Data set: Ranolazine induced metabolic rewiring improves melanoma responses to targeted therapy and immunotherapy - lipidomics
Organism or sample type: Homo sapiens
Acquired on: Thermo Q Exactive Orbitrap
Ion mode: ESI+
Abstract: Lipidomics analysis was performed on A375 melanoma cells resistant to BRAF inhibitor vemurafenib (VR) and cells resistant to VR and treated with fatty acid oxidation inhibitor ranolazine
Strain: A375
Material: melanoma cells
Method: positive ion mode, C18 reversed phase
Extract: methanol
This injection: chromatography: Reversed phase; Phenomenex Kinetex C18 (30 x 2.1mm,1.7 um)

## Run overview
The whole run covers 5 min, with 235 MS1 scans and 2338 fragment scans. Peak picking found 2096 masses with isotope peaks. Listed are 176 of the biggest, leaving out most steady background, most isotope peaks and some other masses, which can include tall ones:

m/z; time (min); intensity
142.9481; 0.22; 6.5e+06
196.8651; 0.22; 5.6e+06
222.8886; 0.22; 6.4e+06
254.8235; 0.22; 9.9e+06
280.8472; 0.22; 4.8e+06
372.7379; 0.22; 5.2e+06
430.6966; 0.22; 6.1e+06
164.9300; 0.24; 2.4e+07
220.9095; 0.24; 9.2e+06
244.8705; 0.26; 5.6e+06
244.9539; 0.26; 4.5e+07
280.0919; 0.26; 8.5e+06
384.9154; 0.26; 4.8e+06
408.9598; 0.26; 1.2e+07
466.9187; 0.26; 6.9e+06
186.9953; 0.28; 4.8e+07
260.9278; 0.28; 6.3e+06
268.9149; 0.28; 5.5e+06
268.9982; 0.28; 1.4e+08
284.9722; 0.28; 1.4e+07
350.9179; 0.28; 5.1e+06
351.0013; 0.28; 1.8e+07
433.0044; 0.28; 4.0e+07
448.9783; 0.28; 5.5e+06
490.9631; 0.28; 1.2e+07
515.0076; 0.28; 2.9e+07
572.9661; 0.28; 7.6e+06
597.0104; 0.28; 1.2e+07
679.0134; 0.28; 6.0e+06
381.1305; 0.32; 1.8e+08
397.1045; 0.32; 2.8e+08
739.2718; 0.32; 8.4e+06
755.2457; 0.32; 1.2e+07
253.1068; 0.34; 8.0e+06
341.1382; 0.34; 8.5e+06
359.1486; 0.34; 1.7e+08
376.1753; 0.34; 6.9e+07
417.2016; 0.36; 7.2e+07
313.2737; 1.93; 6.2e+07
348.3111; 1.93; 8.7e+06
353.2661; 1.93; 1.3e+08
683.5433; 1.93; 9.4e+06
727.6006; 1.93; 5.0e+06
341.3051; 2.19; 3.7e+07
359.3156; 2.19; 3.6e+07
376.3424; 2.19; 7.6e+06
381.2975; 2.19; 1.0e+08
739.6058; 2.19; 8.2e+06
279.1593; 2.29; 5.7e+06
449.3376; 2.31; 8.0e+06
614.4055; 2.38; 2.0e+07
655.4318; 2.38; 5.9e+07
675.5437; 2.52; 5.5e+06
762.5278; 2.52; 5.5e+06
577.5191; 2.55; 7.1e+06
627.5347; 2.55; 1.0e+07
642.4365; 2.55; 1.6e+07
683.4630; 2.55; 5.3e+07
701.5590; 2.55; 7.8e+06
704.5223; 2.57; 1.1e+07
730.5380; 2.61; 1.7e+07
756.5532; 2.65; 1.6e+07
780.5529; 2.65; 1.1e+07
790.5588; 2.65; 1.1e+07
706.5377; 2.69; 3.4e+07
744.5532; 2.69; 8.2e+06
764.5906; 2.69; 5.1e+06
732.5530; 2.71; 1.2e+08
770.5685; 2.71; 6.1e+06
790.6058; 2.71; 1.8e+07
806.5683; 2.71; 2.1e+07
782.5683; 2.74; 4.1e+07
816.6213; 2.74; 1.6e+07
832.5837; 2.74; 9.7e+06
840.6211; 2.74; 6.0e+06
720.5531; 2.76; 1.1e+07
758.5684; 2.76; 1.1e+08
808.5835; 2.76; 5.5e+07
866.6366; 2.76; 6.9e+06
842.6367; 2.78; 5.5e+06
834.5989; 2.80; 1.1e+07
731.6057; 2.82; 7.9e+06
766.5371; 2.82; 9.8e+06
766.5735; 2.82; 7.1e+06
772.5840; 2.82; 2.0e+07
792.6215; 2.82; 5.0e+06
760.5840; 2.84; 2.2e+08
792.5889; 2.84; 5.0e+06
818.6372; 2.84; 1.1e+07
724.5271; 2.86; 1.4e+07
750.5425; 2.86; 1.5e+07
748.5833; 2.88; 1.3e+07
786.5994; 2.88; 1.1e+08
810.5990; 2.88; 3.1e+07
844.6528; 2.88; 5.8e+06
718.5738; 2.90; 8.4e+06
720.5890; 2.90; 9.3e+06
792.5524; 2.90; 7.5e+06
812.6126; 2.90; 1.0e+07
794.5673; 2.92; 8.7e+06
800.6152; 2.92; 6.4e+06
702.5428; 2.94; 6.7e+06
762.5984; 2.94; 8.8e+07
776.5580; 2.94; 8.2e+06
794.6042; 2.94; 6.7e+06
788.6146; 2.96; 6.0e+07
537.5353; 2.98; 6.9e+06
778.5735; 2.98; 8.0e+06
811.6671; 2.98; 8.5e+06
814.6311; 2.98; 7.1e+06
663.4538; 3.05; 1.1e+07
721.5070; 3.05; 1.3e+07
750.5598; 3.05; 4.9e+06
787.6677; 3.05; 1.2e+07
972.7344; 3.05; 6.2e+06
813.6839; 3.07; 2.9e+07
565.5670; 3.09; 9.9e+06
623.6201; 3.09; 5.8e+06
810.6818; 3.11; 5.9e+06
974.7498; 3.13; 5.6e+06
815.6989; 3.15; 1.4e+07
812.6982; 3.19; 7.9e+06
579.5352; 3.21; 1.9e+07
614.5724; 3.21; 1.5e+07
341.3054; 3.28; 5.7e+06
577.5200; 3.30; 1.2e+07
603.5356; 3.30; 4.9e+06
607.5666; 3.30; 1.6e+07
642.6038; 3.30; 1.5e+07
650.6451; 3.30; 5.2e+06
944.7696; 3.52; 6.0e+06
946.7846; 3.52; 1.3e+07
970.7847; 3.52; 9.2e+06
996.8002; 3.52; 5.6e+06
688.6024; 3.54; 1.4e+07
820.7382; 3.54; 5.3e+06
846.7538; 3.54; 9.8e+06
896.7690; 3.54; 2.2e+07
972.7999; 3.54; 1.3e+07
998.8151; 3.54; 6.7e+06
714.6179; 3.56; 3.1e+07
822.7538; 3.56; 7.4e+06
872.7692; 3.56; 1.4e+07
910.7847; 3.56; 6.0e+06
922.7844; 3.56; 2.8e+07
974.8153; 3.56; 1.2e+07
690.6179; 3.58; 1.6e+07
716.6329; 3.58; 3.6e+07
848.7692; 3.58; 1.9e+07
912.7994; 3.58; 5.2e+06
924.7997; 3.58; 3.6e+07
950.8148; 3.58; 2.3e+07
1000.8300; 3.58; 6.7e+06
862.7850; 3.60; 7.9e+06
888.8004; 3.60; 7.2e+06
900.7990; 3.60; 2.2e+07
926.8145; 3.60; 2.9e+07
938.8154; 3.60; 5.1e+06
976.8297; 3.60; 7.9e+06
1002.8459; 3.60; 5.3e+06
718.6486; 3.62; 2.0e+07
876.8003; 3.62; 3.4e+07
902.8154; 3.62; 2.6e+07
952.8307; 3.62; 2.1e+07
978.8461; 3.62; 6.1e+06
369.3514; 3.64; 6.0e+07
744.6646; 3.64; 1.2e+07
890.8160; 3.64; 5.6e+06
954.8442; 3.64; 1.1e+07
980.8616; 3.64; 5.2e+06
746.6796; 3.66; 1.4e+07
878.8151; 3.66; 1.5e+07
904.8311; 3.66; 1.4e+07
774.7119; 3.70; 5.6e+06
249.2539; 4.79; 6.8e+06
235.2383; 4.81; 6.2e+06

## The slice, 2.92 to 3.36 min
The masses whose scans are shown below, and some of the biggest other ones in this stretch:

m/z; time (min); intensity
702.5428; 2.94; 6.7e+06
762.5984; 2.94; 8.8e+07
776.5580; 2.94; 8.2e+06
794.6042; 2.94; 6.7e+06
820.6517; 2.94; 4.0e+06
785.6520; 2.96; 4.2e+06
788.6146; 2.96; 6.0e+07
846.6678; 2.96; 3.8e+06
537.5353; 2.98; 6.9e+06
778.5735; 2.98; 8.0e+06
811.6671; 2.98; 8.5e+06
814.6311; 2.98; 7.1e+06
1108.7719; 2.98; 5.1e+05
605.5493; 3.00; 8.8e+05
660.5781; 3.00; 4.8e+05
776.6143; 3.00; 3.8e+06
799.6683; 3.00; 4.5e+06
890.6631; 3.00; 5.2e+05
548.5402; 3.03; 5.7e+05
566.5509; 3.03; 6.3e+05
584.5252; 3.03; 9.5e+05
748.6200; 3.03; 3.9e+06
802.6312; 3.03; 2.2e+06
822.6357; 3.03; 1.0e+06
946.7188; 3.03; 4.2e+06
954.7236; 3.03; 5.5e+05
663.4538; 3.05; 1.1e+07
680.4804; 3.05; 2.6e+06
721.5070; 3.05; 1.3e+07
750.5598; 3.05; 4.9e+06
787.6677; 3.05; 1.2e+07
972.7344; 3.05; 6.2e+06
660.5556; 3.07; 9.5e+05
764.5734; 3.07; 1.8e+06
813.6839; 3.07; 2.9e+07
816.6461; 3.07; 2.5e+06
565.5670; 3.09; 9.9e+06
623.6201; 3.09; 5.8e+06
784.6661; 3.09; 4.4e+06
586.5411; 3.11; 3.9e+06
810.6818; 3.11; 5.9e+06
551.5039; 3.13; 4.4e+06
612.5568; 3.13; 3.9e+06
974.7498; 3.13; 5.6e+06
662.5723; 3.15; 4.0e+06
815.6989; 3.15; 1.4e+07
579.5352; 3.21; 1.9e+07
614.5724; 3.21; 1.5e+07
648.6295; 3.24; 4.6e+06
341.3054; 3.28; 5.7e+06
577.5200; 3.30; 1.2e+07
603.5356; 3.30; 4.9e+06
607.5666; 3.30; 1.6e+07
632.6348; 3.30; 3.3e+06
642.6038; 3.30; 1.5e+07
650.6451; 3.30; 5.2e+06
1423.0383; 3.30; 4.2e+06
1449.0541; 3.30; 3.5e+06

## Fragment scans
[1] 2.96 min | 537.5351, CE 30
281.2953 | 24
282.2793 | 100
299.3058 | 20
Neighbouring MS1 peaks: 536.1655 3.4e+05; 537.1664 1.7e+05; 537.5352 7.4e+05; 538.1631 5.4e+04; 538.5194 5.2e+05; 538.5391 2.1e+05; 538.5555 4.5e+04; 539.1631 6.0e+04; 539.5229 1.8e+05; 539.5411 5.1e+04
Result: Best ion formula, uncertain: C34H69N2O2+. This scan alone may not settle the call.

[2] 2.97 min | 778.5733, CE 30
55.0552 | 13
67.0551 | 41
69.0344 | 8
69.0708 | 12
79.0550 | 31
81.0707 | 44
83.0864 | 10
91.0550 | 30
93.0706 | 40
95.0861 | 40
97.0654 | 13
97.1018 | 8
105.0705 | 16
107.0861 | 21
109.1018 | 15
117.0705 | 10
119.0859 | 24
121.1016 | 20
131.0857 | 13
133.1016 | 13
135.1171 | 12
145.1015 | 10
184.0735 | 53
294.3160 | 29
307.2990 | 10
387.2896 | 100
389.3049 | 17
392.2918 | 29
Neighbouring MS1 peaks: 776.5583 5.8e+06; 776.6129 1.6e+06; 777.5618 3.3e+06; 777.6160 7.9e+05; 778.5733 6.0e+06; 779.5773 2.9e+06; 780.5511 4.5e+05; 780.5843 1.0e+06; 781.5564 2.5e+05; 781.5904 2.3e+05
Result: The ion is C45H81NO7P+. Class: Glycerophospholipids.
Annotated peaks:
55.0552 C4H7+
67.0551 C5H7+
69.0344 C4H5O+
69.0708 C5H9+
79.0550 C6H7+
81.0707 C6H9+
83.0864 C6H11+
91.0550 C7H7+
93.0706 C7H9+
95.0861 C7H11+
97.0654 C6H9O+
97.1018 C7H13+
105.0705 C8H9+
107.0861 C8H11+
109.1018 C8H13+
117.0705 C9H9+
119.0859 C9H11+
121.1016 C9H13+
131.0857 C10H11+
133.1016 C10H13+
135.1171 C10H15+
145.1015 C11H13+
184.0735 C5H15NO4P+
294.3160 C20H40N+

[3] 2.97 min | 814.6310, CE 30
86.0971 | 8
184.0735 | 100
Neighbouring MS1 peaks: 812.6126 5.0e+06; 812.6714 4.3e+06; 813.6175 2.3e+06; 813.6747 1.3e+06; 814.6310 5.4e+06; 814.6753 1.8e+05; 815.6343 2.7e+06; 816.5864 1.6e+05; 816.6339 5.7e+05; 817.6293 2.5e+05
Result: Level 3: PC 38:2 | C46H88NO8P | [M+H]+. Sum composition; the individual chains are not resolved.
Annotated peaks:
86.0971 C5H12N+
184.0735 C5H15NO4P+

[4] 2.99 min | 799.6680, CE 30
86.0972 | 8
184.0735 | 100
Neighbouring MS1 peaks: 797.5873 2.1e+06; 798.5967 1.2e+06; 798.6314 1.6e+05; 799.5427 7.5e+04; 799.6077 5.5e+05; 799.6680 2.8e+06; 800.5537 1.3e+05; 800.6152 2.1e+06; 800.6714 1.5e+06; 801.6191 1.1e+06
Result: SM 41:2;O2, C46H91N2O6P, [M+H]+; sphingomyelin by its class-specific fragments.
Annotated peaks:
86.0972 C5H12N+
184.0735 C5H15NO4P+

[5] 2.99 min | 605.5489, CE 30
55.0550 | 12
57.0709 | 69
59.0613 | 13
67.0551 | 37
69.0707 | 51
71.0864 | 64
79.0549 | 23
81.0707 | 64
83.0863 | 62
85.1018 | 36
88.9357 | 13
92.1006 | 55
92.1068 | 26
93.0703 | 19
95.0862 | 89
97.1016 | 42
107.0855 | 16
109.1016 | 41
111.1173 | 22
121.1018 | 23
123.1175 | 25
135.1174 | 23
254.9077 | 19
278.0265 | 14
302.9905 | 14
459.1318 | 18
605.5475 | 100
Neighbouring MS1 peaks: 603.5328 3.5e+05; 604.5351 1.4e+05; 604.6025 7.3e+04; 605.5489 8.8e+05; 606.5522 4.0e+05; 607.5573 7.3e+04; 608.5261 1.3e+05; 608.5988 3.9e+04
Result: Formula candidates: C39H73O4+ 0.63. The first would be C39H72O4 as [M+H]+. Under C39H73O4+: assigned product ions: 135.1174 C10H15+, 123.1175 C9H15+, 121.1018 C9H13+, 111.1173 C8H15+, 109.1016 C8H13+, 107.0855 C8H11+, 97.1016 C7H13+, 95.0862 C7H11+, 93.0703 C7H9+, 85.1018 C6H13+, 83.0863 C6H11+, 81.0707 C6H9+, 79.0549 C6H7+, 71.0864 C5H11+, 69.0707 C5H9+, 67.0551 C5H7+, 57.0709 C4H9+, 55.0550 C4H7+. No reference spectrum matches.

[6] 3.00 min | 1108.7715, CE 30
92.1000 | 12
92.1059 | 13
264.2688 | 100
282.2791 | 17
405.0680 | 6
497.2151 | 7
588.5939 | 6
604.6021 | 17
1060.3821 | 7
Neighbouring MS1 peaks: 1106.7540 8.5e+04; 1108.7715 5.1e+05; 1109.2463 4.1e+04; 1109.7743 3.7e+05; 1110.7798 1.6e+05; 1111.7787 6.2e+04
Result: Best ion formula, uncertain: C58H110NO18+. This scan alone may not settle the call.

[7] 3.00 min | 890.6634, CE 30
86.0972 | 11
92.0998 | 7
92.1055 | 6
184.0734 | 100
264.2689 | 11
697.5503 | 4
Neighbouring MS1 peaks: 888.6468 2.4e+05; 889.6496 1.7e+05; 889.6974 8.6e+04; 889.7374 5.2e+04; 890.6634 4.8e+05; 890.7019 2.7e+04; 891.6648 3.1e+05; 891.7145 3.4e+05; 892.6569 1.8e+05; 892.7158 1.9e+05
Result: Level 3: PC 44:6 | C52H92NO8P | [M+H]+.
Annotated peaks:
86.0972 C5H12N+

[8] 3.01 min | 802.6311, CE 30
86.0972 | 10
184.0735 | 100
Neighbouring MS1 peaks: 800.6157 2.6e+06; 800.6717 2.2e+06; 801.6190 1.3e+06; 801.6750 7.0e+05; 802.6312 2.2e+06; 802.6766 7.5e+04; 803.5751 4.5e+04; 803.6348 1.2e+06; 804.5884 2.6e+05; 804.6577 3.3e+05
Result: Level 3: PC 37:1 | C45H88NO8P | [M+H]+. Only the total of carbons and double bonds is known.
Annotated peaks:
86.0972 C5H12N+
184.0735 C5H15NO4P+

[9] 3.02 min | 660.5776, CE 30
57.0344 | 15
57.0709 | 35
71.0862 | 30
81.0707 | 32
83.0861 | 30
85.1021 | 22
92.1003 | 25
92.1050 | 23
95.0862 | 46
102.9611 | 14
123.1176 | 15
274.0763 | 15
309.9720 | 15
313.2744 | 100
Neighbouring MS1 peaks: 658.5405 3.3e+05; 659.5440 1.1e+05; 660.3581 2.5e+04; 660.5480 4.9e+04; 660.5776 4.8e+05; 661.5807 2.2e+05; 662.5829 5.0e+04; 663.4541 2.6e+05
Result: The ion is C38H78NO7+. Class: Glycerolipids.
Annotated peaks:
57.0344 C3H5O+
57.0709 C4H9+
71.0862 C5H11+
81.0707 C6H9+
83.0861 C6H11+
85.1021 C6H13+
95.0862 C7H11+
123.1176 C9H15+
313.2744 C19H37O3+

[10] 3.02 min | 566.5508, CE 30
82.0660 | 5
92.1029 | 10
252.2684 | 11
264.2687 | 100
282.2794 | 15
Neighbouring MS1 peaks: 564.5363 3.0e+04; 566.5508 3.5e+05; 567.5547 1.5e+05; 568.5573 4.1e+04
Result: The fragments point to ceramide: Cer 18:1;O2/18:0, C36H71NO3, [M+H]+.
Annotated peaks:
82.0660 C5H8N+

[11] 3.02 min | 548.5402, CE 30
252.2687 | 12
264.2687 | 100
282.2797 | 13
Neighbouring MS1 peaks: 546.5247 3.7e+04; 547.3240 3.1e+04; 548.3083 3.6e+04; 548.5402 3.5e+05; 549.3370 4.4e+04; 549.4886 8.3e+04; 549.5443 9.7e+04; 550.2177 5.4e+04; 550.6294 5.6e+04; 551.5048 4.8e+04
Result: Cer 18:1;O2/18:0, C36H71NO3, [M+H-H2O]+; ceramide by its class-specific fragments.
Annotated peaks:
282.2797 C18H36NO+

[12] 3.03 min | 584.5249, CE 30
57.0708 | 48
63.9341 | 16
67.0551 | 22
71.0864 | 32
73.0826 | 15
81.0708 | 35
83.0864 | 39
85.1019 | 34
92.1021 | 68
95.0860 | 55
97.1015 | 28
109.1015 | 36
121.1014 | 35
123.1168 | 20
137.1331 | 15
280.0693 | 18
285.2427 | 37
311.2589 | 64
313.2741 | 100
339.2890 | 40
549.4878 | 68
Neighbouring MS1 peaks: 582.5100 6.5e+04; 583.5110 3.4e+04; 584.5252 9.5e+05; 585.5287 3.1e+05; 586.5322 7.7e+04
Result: [M+NH4]+ of DG 32:1, C35H66O5 (rule-based lipid annotation).
Annotated peaks:
57.0708 C4H9+
67.0551 C5H7+
71.0864 C5H11+
81.0708 C6H9+
83.0864 C6H11+
85.1019 C6H13+
95.0860 C7H11+
97.1015 C7H13+
109.1015 C8H13+
121.1014 C9H13+
123.1168 C9H15+
137.1331 C10H17+
311.2589 C19H35O3+

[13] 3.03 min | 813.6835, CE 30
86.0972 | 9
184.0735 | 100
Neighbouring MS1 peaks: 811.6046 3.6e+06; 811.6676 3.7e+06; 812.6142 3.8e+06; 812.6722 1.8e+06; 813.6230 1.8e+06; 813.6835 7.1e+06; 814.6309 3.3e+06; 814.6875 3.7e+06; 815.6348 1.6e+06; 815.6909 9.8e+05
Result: [M+H]+ of SM 42:2;O2, C47H93N2O6P (rule-based lipid annotation).
Annotated peaks:
86.0972 C5H12N+
184.0735 C5H15NO4P+

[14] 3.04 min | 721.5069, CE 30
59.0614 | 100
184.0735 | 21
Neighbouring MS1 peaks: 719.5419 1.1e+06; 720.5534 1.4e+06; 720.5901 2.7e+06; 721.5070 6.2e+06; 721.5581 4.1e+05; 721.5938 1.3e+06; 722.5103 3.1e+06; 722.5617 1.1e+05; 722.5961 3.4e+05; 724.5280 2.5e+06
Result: Best ion formula, uncertain: C44H70N2O4P+. Another ion of the same compound would help confirm this.
Annotated peaks:
59.0614 C2H7N2+
184.0735 C5H15NO4P+

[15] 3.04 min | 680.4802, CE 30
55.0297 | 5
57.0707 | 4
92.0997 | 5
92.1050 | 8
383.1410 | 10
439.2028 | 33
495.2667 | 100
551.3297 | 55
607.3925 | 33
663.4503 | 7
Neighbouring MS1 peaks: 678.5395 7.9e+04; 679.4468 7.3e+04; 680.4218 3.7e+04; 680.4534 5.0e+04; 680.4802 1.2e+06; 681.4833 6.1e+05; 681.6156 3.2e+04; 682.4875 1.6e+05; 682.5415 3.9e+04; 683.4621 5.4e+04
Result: Likely Tris(2,4-di-tert-butylphenyl)phosphate, CC(C)(C)c1ccc(OP(=O)(Oc2ccc(C(C)(C)C)cc2C(C)(C)C)Oc2ccc(C(C)(C)C)cc2C(C)(C)C)c(C(C)(C)C)c1 (C42H63O4P, [M+NH4]+). Class: Organic phosphoric acids and derivatives.
Possible structures for C42H63O4P [M+NH4]+ (probability):
0.83 Tris(2,4-di-tert-butylphenyl)phosphate, CC(C)(C)c1ccc(OP(=O)(Oc2ccc(C(C)(C)C)cc2C(C)(C)C)Oc2ccc(C(C)(C)C)cc2C(C)(C)C)c(C(C)(C)C)c1
0.17 not listed
Annotated peaks:
57.0707 C4H9+
495.2667 C30H40O4P+
551.3297 C34H48O4P+
607.3925 C38H56O4P+

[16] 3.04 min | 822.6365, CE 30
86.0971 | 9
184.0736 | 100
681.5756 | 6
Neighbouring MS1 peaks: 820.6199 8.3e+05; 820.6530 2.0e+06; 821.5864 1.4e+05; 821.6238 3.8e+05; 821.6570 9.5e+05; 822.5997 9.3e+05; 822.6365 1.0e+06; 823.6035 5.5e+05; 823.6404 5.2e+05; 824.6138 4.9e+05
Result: ether phosphatidylcholine; PC O-40:5; C48H88NO7P; [M+H]+.
Annotated peaks:
86.0971 C5H12N+
184.0736 C5H15NO4P+

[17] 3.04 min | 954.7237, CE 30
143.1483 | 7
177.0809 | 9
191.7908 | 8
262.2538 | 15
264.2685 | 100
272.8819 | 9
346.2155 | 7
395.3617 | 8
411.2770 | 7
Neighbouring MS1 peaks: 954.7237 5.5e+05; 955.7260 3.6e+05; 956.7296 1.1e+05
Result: Best ion formula, uncertain: C54H100NO12+.

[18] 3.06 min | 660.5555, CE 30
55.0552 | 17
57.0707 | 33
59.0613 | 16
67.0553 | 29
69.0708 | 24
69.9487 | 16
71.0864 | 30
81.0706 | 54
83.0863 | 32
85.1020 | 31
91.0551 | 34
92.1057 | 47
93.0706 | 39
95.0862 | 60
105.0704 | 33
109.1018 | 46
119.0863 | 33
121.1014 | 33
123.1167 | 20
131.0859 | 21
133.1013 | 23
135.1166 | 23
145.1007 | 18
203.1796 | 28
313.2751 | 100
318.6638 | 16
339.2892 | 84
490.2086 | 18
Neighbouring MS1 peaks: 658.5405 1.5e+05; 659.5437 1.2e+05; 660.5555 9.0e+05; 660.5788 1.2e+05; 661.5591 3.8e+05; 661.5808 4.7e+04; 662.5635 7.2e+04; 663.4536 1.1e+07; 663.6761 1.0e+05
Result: Best ion formula, uncertain: C39H75NNaO5+. Another ion of the same compound would help confirm this.
Annotated peaks:
55.0552 C4H7+
57.0707 C4H9+
67.0553 C5H7+
69.0708 C5H9+
71.0864 C5H11+
81.0706 C6H9+
83.0863 C6H11+
85.1020 C6H13+
91.0551 C7H7+
93.0706 C7H9+
95.0862 C7H11+
105.0704 C8H9+
109.1018 C8H13+
119.0863 C9H11+
121.1014 C9H13+
123.1167 C9H15+
131.0859 C10H11+
133.1013 C10H13+
313.2751 C19H37O3+
339.2892 C19H40NaO3+

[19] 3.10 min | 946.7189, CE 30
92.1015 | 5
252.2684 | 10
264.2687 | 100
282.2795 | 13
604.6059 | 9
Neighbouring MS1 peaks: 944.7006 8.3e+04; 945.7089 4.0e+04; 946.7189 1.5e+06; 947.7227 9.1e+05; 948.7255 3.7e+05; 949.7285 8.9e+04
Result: Best ion formula, uncertain: C52H100NO13+. This scan alone may not settle the call.

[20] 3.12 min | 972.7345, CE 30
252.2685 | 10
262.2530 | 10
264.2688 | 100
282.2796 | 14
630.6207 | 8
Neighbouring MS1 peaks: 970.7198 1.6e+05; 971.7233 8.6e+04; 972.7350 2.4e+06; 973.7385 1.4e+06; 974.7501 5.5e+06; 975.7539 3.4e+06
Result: Best ion formula, uncertain: C54H102NO13+. This spectrum alone may not be enough to confirm it.

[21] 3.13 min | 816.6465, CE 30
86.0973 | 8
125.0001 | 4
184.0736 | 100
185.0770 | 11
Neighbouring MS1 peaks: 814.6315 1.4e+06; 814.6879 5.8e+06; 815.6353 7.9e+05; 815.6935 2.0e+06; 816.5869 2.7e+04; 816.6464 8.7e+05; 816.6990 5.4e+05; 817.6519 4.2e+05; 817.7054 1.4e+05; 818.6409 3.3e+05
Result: PC 38:1, C46H90NO8P, [M+H]+; phosphatidylcholine by its class-specific fragments.
Annotated peaks:
86.0973 C5H12N+
125.0001 C2H6O4P+
184.0736 C5H15NO4P+

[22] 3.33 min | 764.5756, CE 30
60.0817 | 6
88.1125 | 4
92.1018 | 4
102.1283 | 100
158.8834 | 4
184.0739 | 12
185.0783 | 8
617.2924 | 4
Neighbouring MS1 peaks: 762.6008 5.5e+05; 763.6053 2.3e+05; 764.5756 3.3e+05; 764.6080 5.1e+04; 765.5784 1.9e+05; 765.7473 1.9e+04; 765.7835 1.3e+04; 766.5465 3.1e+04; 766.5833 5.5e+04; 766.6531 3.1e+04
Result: Small ions: 102.1283 C6H16N+, 60.0817 C3H10N+. No confident formula. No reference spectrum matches.

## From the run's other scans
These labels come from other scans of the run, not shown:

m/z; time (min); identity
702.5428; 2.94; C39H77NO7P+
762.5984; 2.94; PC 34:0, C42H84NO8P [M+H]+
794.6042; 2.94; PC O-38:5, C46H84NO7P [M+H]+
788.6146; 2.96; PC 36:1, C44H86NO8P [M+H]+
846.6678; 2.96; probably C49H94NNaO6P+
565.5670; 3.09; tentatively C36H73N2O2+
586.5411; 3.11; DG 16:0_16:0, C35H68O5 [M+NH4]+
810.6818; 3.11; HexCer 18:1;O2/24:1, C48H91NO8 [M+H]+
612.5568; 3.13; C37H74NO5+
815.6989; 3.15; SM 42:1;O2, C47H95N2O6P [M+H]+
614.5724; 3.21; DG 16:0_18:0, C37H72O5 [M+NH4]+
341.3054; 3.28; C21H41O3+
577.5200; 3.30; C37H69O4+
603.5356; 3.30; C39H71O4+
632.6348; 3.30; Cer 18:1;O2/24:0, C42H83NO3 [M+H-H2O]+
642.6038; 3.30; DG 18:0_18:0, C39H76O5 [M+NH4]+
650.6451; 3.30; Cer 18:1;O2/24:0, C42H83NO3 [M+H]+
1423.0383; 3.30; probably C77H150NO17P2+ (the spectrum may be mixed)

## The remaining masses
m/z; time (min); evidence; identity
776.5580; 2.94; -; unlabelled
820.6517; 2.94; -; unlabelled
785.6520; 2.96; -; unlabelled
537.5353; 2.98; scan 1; tentatively C34H69N2O2+
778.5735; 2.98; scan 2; C45H81NO7P+
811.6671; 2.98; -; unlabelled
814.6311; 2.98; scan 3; PC 38:2, C46H88NO8P [M+H]+
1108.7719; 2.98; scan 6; tentatively C58H110NO18+
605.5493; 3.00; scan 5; unlabelled
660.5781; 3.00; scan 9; C38H78NO7+
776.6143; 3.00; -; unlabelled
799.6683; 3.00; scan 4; SM 41:2;O2, C46H91N2O6P [M+H]+
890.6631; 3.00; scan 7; PC 44:6, C52H92NO8P [M+H]+
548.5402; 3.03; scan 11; Cer 18:1;O2/18:0, C36H71NO3 [M+H-H2O]+
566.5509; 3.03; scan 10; Cer 18:1;O2/18:0, C36H71NO3 [M+H]+
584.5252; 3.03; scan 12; DG 32:1, C35H66O5 [M+NH4]+
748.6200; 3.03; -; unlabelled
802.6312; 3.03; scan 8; PC 37:1, C45H88NO8P [M+H]+
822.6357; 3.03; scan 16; PC O-40:5, C48H88NO7P [M+H]+
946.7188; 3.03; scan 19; tentatively C52H100NO13+
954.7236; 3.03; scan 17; tentatively C54H100NO12+
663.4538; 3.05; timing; probably [M+H]+ of the molecule that gives 680.4804 (likely Tris(2,4-di-tert-butylphenyl)phosphate), usually a lab contaminant
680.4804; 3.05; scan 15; likely Tris(2,4-di-tert-butylphenyl)phosphate, C42H63O4P [M+NH4]+, usually a lab contaminant
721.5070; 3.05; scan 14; tentatively C44H70N2O4P+
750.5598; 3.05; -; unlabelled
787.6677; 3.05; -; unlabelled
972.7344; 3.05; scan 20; tentatively C54H102NO13+
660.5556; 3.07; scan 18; tentatively C39H75NNaO5+
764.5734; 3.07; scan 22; unlabelled
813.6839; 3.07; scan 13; SM 42:2;O2, C47H93N2O6P [M+H]+
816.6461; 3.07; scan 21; PC 38:1, C46H90NO8P [M+H]+
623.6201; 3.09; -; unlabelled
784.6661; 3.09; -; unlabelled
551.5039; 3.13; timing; probably [M+H-H2O]+ of the molecule that gives 586.5411 (DG 16:0_16:0)
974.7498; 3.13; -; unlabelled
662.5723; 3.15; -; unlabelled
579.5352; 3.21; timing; probably [M+H-H2O]+ of the molecule that gives 614.5724 (DG 16:0_18:0)
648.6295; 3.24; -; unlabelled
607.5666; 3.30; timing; probably [M+H-H2O]+ of the molecule that gives 642.6038 (DG 18:0_18:0)
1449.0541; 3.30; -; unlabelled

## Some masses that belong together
- At 3.05 min, 2 masses probably come from one molecule, likely Tris(2,4-di-tert-butylphenyl)phosphate (C42H63O4P), usually a lab contaminant: 680.4804 [M+NH4]+ and 663.4538 [M+H]+.
- At 3.11 min, 2 masses probably come from one molecule, DG 16:0_16:0 (C35H68O5): 586.5411 [M+NH4]+ and 551.5039 [M+H-H2O]+.
- At 3.21 min, 2 masses probably come from one molecule, DG 16:0_18:0 (C37H72O5): 614.5724 [M+NH4]+ and 579.5352 [M+H-H2O]+.
- At 3.30 min, 2 masses probably come from one molecule, DG 18:0_18:0 (C39H76O5): 642.6038 [M+NH4]+ and 607.5666 [M+H-H2O]+.